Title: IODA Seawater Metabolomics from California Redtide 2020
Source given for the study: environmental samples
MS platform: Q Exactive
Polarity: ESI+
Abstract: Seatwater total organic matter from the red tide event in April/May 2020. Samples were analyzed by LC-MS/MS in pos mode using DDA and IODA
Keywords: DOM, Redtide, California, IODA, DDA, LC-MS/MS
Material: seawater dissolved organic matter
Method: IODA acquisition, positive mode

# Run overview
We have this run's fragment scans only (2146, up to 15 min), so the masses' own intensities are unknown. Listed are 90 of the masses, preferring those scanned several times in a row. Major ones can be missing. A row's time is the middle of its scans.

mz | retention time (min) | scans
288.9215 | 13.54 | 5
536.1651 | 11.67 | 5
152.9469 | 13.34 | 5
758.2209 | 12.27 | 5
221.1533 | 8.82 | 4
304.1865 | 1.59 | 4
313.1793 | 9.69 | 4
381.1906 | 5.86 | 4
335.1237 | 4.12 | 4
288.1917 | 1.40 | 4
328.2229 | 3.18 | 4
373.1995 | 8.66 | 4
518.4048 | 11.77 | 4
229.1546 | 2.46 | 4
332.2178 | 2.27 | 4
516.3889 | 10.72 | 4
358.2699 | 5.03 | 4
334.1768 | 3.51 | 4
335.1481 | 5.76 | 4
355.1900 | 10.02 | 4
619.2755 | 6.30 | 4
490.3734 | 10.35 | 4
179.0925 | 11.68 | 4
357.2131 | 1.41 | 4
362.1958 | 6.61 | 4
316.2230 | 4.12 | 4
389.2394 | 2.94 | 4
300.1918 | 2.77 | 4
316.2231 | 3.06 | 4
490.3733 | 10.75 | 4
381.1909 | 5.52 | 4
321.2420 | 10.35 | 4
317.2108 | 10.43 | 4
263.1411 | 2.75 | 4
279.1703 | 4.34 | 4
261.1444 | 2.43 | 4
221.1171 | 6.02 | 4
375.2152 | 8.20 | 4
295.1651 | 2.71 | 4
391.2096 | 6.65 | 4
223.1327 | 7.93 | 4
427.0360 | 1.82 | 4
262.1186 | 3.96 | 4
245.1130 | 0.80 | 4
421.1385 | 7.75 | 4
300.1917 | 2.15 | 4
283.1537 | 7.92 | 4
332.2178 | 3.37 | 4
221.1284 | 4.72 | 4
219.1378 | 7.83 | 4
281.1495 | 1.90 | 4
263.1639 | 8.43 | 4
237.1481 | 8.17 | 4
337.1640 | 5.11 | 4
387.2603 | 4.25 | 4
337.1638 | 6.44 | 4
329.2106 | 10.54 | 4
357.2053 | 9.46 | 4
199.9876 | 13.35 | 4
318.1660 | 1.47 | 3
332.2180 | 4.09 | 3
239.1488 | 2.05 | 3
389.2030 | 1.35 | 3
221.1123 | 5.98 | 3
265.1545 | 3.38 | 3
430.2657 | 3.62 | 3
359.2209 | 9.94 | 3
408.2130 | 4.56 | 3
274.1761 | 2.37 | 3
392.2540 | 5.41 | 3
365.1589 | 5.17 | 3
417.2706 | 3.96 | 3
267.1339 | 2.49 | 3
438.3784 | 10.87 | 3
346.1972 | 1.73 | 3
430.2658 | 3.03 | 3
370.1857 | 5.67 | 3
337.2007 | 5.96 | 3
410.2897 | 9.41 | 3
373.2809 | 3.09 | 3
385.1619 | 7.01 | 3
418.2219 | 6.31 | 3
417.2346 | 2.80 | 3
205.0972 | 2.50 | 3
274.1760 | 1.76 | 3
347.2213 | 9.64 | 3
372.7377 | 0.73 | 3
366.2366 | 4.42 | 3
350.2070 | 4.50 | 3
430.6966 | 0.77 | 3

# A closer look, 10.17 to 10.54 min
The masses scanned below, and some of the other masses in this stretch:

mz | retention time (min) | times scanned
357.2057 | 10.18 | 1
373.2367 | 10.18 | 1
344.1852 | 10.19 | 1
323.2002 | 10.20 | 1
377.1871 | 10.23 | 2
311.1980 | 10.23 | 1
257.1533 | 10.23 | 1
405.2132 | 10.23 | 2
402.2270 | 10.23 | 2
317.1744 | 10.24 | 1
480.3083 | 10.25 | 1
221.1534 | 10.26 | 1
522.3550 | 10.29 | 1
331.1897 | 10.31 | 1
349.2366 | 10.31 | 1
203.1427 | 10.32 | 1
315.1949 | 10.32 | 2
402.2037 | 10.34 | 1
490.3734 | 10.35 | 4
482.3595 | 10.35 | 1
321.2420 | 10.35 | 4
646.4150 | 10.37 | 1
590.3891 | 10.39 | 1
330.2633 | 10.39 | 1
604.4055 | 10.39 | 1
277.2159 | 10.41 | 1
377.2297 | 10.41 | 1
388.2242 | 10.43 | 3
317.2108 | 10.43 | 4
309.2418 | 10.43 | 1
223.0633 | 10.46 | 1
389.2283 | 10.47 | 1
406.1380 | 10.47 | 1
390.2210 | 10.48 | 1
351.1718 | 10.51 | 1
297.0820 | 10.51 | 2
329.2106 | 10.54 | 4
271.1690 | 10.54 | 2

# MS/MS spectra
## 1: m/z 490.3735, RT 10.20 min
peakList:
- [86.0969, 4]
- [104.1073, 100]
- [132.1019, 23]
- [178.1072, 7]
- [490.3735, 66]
Likely LDGCC 16:0, CCCCCCCCCCCCCCCC(=O)OCC(O)COC(OCC[N+](C)(C)C)C(=O)[O-] or a close isomer (C26H51NO7, [M+H]+).
Peaks:
- 104.1073 = C5H14NO+
- 132.1019 = C6H14NO2+
- 178.1072 = C7H16NO4+
- 490.3735 = C26H52NO7+ (precursor)

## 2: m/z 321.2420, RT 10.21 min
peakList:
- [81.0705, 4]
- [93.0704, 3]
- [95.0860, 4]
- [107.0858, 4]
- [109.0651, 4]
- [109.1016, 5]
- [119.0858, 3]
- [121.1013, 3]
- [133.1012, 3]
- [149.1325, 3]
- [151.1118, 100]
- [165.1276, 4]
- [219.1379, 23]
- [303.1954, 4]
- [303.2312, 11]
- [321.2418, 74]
Ion formula C20H33O3+; adduct and structure open.
Peaks:
- 81.0705 = C6H9+
- 95.0860 = C7H11+
- 109.0651 = C7H9O+
- 109.1016 = C8H13+
- 151.1118 = C10H15O+
- 219.1379 = C14H19O2+
- 303.2312 = C20H31O2+
- 321.2418 = C20H33O3+ (precursor)

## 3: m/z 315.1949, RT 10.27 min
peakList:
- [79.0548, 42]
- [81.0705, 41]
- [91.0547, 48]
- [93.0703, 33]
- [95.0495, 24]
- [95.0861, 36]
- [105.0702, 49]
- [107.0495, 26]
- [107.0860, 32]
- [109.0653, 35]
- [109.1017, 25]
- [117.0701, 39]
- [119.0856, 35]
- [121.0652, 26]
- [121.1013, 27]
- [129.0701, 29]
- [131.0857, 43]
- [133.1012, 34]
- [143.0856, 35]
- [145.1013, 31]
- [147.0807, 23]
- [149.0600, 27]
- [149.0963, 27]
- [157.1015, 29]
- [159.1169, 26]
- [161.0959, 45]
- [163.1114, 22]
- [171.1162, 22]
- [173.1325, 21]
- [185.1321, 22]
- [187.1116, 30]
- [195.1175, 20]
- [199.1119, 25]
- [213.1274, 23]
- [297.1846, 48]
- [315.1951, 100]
Ion formula C20H27O3+; adduct and structure open. May be an in-source fragment.
Peaks:
- 79.0548 = C6H7+
- 81.0705 = C6H9+
- 91.0547 = C7H7+
- 93.0703 = C7H9+
- 95.0495 = C6H7O+
- 95.0861 = C7H11+
- 105.0702 = C8H9+
- 107.0495 = C7H7O+
- 107.0860 = C8H11+
- 109.0653 = C7H9O+
- 109.1017 = C8H13+
- 117.0701 = C9H9+
- 119.0856 = C9H11+
- 121.0652 = C8H9O+
- 121.1013 = C9H13+
- 129.0701 = C10H9+
- 131.0857 = C10H11+
- 133.1012 = C10H13+
- 143.0856 = C11H11+
- 145.1013 = C11H13+
- 147.0807 = C10H11O+
- 149.0600 = C9H9O2+
- 149.0963 = C10H13O+
- 157.1015 = C12H13+
- 159.1169 = C12H15+
- 161.0959 = C11H13O+
- 163.1114 = C11H15O+
- 171.1162 = C13H15+
- 173.1325 = C13H17+
- 185.1321 = C14H17+
- 187.1116 = C13H15O+
- 195.1175 = C15H15+
- 199.1119 = C14H15O+
- 213.1274 = C15H17O+
- 297.1846 = C20H25O2+
- 315.1951 = C20H27O3+ (precursor)

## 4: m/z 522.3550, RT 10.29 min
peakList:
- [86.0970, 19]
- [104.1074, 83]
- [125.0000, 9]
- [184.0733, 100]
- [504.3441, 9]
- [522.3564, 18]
LPC 18:1, C26H52NO7P, [M+H]+; lysophosphatidylcholine by its class-specific fragments. Double-bond position and branching are not determined.
Peaks:
- 86.0970 = C5H12N+
- 104.1074 = C5H14NO+
- 125.0000 = C2H6O4P+
- 184.0733 = C5H15NO4P+
- 504.3441 = C26H51NO6P+
- 522.3564 = C26H53NO7P+ (precursor)

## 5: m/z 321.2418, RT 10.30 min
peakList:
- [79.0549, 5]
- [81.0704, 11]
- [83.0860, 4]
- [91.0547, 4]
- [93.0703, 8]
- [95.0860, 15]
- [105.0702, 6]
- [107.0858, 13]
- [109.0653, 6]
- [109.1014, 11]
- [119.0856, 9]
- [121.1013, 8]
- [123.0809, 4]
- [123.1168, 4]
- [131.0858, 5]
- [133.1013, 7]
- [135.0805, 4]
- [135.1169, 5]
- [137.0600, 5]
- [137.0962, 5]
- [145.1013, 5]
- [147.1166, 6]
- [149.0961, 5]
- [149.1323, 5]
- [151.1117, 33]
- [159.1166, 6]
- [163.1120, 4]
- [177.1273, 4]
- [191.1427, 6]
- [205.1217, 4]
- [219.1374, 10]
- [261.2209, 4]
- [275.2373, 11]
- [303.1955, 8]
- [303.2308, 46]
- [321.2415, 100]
Ion C20H33O3+, likely [M+H]+ of C20H32O3; structure open.
Possible structures for C20H32O3 [M+H]+ (probability):
- 11-(3,4-dimethyl-5-propylfuran-2-yl)undec-10-enoic acid, CCCc1oc(C=CCCCCCCCCC(=O)O)c(C)c1C: 0.35
- 6-Oxocativic acid, CC1=CC(=O)C2C(C)(C)CCCC2(C)C1CCC(C)CC(=O)O: 0.16
- other: 0.49
Peaks:
- 79.0549 = C6H7+
- 81.0704 = C6H9+
- 83.0860 = C6H11+
- 91.0547 = C7H7+
- 93.0703 = C7H9+
- 95.0860 = C7H11+
- 105.0702 = C8H9+
- 107.0858 = C8H11+
- 109.0653 = C7H9O+
- 109.1014 = C8H13+
- 119.0856 = C9H11+
- 121.1013 = C9H13+
- 123.0809 = C8H11O+
- 123.1168 = C9H15+
- 131.0858 = C10H11+
- 133.1013 = C10H13+
- 135.0805 = C9H11O+
- 135.1169 = C10H15+
- 137.0600 = C8H9O2+
- 137.0962 = C9H13O+
- 145.1013 = C11H13+
- 147.1166 = C11H15+
- 149.0961 = C10H13O+
- 149.1323 = C11H17+
- 151.1117 = C10H15O+
- 159.1166 = C12H15+
- 163.1120 = C11H15O+
- 177.1273 = C12H17O+
- 191.1427 = C13H19O+
- 205.1217 = C13H17O2+
- 219.1374 = C14H19O2+
- 261.2209 = C18H29O+
- 275.2373 = C19H31O+
- 321.2415 = C20H33O3+ (precursor)

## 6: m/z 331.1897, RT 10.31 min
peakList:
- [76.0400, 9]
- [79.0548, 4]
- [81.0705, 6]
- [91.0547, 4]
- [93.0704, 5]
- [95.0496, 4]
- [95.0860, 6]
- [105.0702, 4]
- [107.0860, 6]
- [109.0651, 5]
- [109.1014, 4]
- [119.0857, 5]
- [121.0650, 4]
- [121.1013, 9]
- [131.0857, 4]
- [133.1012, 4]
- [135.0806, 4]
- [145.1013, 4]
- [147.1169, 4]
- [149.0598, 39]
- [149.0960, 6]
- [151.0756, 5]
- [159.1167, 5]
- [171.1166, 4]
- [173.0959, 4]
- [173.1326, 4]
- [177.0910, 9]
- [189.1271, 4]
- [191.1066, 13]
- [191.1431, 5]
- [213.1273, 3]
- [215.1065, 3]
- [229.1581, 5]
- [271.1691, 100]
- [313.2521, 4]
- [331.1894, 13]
Ion formula C20H27O4+; adduct and structure open.
Peaks:
- 79.0548 = C6H7+
- 81.0705 = C6H9+
- 91.0547 = C7H7+
- 93.0704 = C7H9+
- 95.0860 = C7H11+
- 105.0702 = C8H9+
- 107.0860 = C8H11+
- 109.0651 = C7H9O+
- 119.0857 = C9H11+
- 121.0650 = C8H9O+
- 121.1013 = C9H13+
- 145.1013 = C11H13+
- 149.0598 = C9H9O2+
- 149.0960 = C10H13O+
- 151.0756 = C9H11O2+
- 159.1167 = C12H15+
- 177.0910 = C11H13O2+
- 189.1271 = C13H17O+
- 191.1066 = C12H15O2+
- 191.1431 = C13H19O+
- 229.1581 = C16H21O+
- 271.1691 = C18H23O2+
- 331.1894 = C20H27O4+ (precursor)

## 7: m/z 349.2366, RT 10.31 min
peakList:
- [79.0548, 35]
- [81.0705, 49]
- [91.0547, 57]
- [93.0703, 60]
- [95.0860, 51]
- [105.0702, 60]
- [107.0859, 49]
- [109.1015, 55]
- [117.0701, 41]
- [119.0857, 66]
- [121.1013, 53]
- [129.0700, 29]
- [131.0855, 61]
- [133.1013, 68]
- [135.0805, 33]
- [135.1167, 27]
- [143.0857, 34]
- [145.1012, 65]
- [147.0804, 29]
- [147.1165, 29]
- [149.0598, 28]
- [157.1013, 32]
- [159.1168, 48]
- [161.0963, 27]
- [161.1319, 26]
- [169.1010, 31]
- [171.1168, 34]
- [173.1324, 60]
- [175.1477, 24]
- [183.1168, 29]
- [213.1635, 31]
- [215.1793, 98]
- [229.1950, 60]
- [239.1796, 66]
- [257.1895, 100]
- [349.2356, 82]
Ion formula C21H33O4+; adduct and structure open.
Peaks:
- 79.0548 = C6H7+
- 81.0705 = C6H9+
- 91.0547 = C7H7+
- 93.0703 = C7H9+
- 95.0860 = C7H11+
- 105.0702 = C8H9+
- 107.0859 = C8H11+
- 109.1015 = C8H13+
- 117.0701 = C9H9+
- 119.0857 = C9H11+
- 121.1013 = C9H13+
- 129.0700 = C10H9+
- 131.0855 = C10H11+
- 133.1013 = C10H13+
- 135.0805 = C9H11O+
- 135.1167 = C10H15+
- 143.0857 = C11H11+
- 145.1012 = C11H13+
- 147.0804 = C10H11O+
- 147.1165 = C11H15+
- 149.0598 = C9H9O2+
- 157.1013 = C12H13+
- 159.1168 = C12H15+
- 161.0963 = C11H13O+
- 161.1319 = C12H17+
- 169.1010 = C13H13+
- 171.1168 = C13H15+
- 173.1324 = C13H17+
- 175.1477 = C13H19+
- 183.1168 = C14H15+
- 213.1635 = C16H21+
- 215.1793 = C16H23+
- 229.1950 = C17H25+
- 239.1796 = C18H23+
- 257.1895 = C18H25O+
- 349.2356 = C21H33O4+ (precursor)

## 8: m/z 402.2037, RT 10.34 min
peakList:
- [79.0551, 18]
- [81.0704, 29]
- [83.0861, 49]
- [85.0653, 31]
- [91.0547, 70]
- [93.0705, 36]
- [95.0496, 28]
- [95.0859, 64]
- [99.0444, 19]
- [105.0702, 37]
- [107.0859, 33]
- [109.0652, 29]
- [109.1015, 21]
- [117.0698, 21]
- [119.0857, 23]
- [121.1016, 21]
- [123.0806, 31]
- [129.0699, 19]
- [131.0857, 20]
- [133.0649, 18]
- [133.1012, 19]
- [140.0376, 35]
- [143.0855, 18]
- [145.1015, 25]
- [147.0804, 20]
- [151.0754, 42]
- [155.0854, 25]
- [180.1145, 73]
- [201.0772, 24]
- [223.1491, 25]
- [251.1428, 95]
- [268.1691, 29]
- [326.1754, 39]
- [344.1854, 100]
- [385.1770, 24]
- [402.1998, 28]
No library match. No confident formula. Neutral losses: NH3 to 385.1770. Small ions: 155.0854 C12H11+, 145.1015 C11H13+, 143.0855 C11H11+, 133.1012 C10H13+, 131.0857 C10H11+, 129.0699 C10H9+, 123.0806 C8H11O+, 121.1016 C9H13+, 119.0857 C9H11+, 117.0698 C9H9+, 109.1015 C8H13+, 109.0652 C7H9O+, 107.0859 C8H11+, 105.0702 C8H9+, 99.0444 C5H7O2+, 95.0859 C7H11+, 95.0496 C6H7O+, 93.0705 C7H9+, 91.0547 C7H7+, 85.0653 C5H9O+, 83.0861 C6H11+, 81.0704 C6H9+.

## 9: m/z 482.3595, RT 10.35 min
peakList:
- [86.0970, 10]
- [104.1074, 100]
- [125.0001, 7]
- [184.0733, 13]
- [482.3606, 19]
Probably LPC O-16:0, C24H52NO6P, as [M+H]+.
Peaks:
- 86.0970 = C5H12N+
- 104.1074 = C5H14NO+
- 125.0001 = C2H6O4P+
- 184.0733 = C5H15NO4P+
- 482.3606 = C24H53NO6P+ (precursor)

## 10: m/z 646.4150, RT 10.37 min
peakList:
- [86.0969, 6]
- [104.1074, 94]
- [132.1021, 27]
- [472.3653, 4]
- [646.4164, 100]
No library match. Candidate ion formulas, none certain: C33H60NO11+, score 0.73. Small ions: 132.1021 C6H14NO2+, 104.1074 C5H14NO+, 86.0969 C5H12N+.

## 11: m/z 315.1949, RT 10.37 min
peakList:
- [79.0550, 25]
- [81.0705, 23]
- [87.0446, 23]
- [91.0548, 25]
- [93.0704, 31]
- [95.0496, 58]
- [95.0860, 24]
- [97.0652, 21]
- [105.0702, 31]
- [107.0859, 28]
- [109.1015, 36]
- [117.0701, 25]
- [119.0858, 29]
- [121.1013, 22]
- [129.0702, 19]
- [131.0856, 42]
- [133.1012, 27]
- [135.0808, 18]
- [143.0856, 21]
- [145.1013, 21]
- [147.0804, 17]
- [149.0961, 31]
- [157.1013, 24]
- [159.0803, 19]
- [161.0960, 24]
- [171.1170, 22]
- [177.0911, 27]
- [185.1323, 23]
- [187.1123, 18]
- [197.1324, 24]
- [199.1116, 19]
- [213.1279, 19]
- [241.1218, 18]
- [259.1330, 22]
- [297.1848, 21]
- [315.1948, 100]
Ion formula C20H27O3+; adduct and structure open.
Peaks:
- 79.0550 = C6H7+
- 81.0705 = C6H9+
- 87.0446 = C4H7O2+
- 91.0548 = C7H7+
- 93.0704 = C7H9+
- 95.0496 = C6H7O+
- 95.0860 = C7H11+
- 97.0652 = C6H9O+
- 105.0702 = C8H9+
- 107.0859 = C8H11+
- 109.1015 = C8H13+
- 117.0701 = C9H9+
- 119.0858 = C9H11+
- 121.1013 = C9H13+
- 129.0702 = C10H9+
- 131.0856 = C10H11+
- 133.1012 = C10H13+
- 135.0808 = C9H11O+
- 143.0856 = C11H11+
- 145.1013 = C11H13+
- 147.0804 = C10H11O+
- 149.0961 = C10H13O+
- 157.1013 = C12H13+
- 159.0803 = C11H11O+
- 161.0960 = C11H13O+
- 171.1170 = C13H15+
- 177.0911 = C11H13O2+
- 185.1323 = C14H17+
- 187.1123 = C13H15O+
- 197.1324 = C15H17+
- 199.1116 = C14H15O+
- 213.1279 = C15H17O+
- 241.1218 = C16H17O2+
- 259.1330 = C16H19O3+
- 297.1848 = C20H25O2+
- 315.1948 = C20H27O3+ (precursor)

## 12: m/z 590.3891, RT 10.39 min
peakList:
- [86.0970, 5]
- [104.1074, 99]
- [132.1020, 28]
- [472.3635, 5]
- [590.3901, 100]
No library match. Candidate ion formulas, none certain: C30H56NO10+, score 0.82. Small ions: 132.1020 C6H14NO2+, 104.1074 C5H14NO+, 86.0970 C5H12N+.

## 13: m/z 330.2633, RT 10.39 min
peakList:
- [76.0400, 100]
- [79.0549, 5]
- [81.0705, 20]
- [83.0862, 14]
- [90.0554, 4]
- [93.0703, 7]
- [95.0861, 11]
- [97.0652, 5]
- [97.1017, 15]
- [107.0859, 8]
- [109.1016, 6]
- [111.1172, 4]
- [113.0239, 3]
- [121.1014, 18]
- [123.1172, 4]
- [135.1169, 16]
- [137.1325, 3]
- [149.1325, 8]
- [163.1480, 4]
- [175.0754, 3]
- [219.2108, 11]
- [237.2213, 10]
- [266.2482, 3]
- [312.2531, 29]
Neutral formula C18H35NO4 ([M+H]+); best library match 3-hydroxyhexadecanoyl glycine, SMILES CCCCCCCCCCCCCC(O)CC(=O)NCC(=O)O. Chain isomers are possible. (Organic acids and derivatives > Carboxylic acids and derivatives).
Peaks:
- 76.0400 = C2H6NO2+
- 79.0549 = C6H7+
- 81.0705 = C6H9+
- 83.0862 = C6H11+
- 93.0703 = C7H9+
- 95.0861 = C7H11+
- 97.0652 = C6H9O+
- 97.1017 = C7H13+
- 107.0859 = C8H11+
- 109.1016 = C8H13+
- 111.1172 = C8H15+
- 121.1014 = C9H13+
- 123.1172 = C9H15+
- 135.1169 = C10H15+
- 137.1325 = C10H17+
- 149.1325 = C11H17+
- 163.1480 = C12H19+
- 219.2108 = C16H27+
- 237.2213 = C16H29O+
- 266.2482 = C17H32NO+
- 312.2531 = C18H34NO3+

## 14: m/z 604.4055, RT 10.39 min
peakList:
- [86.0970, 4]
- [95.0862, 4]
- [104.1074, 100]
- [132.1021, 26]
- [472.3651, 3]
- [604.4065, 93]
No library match. Candidate ion formulas, none certain: C31H58NO10+, score 0.70. Small ions: 132.1021 C6H14NO2+, 104.1074 C5H14NO+.

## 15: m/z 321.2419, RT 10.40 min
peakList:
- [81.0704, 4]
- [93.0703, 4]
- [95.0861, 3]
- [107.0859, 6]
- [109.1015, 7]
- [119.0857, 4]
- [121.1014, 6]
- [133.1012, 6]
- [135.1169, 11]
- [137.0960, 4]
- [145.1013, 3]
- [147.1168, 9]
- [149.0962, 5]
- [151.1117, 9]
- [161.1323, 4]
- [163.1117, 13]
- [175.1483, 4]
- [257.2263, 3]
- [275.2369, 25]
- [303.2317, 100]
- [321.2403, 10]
Ion C20H33O3+, likely [M+H]+ of C20H32O3; structure open.
Possible structures for C20H32O3 [M+H]+ (probability):
- 12,15-Epoxy-13,14-dimethyloctadeca-12,14,16-trienoic acid, CC=Cc1oc(CCCCCCCCCCC(=O)O)c(C)c1C: 0.35
- 6-Oxocativic acid, CC1=CC(=O)C2C(C)(C)CCCC2(C)C1CCC(C)CC(=O)O: 0.06
- other: 0.59
Peaks:
- 107.0859 = C8H11+
- 109.1015 = C8H13+
- 121.1014 = C9H13+
- 133.1012 = C10H13+
- 135.1169 = C10H15+
- 147.1168 = C11H15+
- 149.0962 = C10H13O+
- 151.1117 = C10H15O+
- 163.1117 = C11H15O+
- 175.1483 = C13H19+
- 275.2369 = C19H31O+
- 303.2317 = C20H31O2+
- 321.2403 = C20H33O3+ (precursor)

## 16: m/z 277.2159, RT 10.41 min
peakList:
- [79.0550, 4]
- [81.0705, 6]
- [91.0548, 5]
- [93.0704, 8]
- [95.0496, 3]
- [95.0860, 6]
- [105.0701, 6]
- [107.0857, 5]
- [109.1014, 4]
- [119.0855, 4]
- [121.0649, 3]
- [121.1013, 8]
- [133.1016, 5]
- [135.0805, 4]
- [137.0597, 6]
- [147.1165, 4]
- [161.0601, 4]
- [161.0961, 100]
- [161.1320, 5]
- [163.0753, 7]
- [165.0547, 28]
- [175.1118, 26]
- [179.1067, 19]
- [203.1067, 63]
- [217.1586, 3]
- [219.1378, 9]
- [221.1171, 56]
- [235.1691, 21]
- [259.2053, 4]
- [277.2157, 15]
Ion formula C18H29O2+; adduct and structure open.
Peaks:
- 79.0550 = C6H7+
- 81.0705 = C6H9+
- 91.0548 = C7H7+
- 93.0704 = C7H9+
- 95.0860 = C7H11+
- 105.0701 = C8H9+
- 107.0857 = C8H11+
- 109.1014 = C8H13+
- 119.0855 = C9H11+
- 121.1013 = C9H13+
- 133.1016 = C10H13+
- 137.0597 = C8H9O2+
- 147.1165 = C11H15+
- 161.0961 = C11H13O+
- 161.1320 = C12H17+
- 163.0753 = C10H11O2+
- 175.1118 = C12H15O+
- 179.1067 = C11H15O2+
- 219.1378 = C14H19O2+
- 235.1691 = C15H23O2+
- 259.2053 = C18H27O+
- 277.2157 = C18H29O2+ (precursor)

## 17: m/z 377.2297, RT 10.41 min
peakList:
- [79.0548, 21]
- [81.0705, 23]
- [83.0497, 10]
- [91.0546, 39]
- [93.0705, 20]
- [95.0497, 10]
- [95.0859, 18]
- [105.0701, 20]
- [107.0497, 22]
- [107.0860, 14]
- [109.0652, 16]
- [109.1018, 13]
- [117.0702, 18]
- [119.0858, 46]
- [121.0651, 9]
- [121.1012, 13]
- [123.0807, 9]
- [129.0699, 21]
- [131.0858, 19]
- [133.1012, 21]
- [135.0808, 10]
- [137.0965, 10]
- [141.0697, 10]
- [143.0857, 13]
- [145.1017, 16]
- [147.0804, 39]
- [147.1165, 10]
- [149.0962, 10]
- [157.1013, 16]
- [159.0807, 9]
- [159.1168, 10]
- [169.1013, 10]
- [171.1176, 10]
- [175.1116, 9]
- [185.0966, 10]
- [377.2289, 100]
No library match. Candidate ion formulas, none certain: C20H34NaO5+, score 0.13. Small ions: 171.1176 C13H15+, 169.1013 C13H13+, 159.1168 C12H15+, 157.1013 C12H13+, 149.0962 C10H13O+, 147.1165 C11H15+, 145.1017 C11H13+, 143.0857 C11H11+, 141.0697 C11H9+, 137.0965 C9H13O+, 135.0808 C9H11O+, 133.1012 C10H13+, 131.0858 C10H11+, 129.0699 C10H9+, 123.0807 C8H11O+, 121.1012 C9H13+, 121.0651 C8H9O+, 119.0858 C9H11+, 117.0702 C9H9+, 109.1018 C8H13+, 109.0652 C7H9O+, 107.0860 C8H11+, 107.0497 C7H7O+, 105.0701 C8H9+, 95.0859 C7H11+, 95.0497 C6H7O+, 93.0705 C7H9+, 91.0546 C7H7+, 83.0497 C5H7O+, 81.0705 C6H9+, 79.0548 C6H7+.

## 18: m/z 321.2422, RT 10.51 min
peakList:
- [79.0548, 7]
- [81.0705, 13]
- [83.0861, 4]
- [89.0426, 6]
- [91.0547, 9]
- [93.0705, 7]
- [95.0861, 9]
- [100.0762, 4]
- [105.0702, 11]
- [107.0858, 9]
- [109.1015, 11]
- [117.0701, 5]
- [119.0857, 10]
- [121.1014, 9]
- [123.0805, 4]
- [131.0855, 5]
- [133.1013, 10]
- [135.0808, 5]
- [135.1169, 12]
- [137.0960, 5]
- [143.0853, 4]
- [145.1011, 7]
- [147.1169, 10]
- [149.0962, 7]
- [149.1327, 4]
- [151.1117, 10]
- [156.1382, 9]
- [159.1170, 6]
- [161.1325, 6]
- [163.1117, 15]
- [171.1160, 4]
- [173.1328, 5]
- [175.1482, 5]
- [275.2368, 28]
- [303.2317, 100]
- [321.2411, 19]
Ion C20H33O3+, likely [M+H]+ of C20H32O3; structure open.
Possible structures for C20H32O3 [M+H]+ (probability):
- 12,15-Epoxy-13,14-dimethyloctadeca-12,14,16-trienoic acid, CC=Cc1oc(CCCCCCCCCCC(=O)O)c(C)c1C: 0.35
- 6-Oxocativic acid, CC1=CC(=O)C2C(C)(C)CCCC2(C)C1CCC(C)CC(=O)O: 0.06
- other: 0.59
Peaks:
- 79.0548 = C6H7+
- 81.0705 = C6H9+
- 83.0861 = C6H11+
- 91.0547 = C7H7+
- 93.0705 = C7H9+
- 95.0861 = C7H11+
- 105.0702 = C8H9+
- 107.0858 = C8H11+
- 109.1015 = C8H13+
- 117.0701 = C9H9+
- 119.0857 = C9H11+
- 121.1014 = C9H13+
- 131.0855 = C10H11+
- 133.1013 = C10H13+
- 135.0808 = C9H11O+
- 135.1169 = C10H15+
- 137.0960 = C9H13O+
- 145.1011 = C11H13+
- 147.1169 = C11H15+
- 149.0962 = C10H13O+
- 149.1327 = C11H17+
- 151.1117 = C10H15O+
- 159.1170 = C12H15+
- 161.1325 = C12H17+
- 163.1117 = C11H15O+
- 173.1328 = C13H17+
- 175.1482 = C13H19+
- 275.2368 = C19H31O+
- 303.2317 = C20H31O2+
- 321.2411 = C20H33O3+ (precursor)

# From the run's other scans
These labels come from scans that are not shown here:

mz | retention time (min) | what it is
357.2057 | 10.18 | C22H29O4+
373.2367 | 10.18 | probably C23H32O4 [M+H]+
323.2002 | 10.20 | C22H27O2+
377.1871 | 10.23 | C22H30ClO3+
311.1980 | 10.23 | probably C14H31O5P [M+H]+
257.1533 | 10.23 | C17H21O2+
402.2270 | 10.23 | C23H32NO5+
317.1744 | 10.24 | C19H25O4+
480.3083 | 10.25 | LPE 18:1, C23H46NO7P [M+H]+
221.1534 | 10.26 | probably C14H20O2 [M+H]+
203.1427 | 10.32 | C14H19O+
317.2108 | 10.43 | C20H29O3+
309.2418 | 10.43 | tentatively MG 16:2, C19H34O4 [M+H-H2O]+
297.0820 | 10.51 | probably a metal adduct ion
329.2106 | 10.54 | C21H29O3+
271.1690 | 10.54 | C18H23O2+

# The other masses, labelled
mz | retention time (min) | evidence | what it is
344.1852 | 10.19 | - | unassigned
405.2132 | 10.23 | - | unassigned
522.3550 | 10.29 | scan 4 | LPC 18:1, C26H52NO7P [M+H]+
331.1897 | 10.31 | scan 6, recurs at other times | C20H27O4+ (perhaps background, or a peak's tail)
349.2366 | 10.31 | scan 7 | C21H33O4+
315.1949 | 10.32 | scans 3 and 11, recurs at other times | C20H27O3+ (perhaps background, or a peak's tail)
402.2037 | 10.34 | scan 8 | unassigned
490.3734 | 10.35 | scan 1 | likely LDGCC 16:0 or an isomer, C26H51NO7 [M+H]+
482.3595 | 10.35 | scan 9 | likely LPC O-16:0, C24H52NO6P [M+H]+
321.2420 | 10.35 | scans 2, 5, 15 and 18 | probably C20H32O3 [M+H]+
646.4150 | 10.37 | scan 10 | unassigned
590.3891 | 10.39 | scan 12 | unassigned
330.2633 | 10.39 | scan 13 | putatively 3-hydroxyhexadecanoyl glycine or an isomer, C18H35NO4 [M+H]+
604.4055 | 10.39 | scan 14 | unassigned
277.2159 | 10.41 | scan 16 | C18H29O2+
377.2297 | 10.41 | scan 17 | unassigned
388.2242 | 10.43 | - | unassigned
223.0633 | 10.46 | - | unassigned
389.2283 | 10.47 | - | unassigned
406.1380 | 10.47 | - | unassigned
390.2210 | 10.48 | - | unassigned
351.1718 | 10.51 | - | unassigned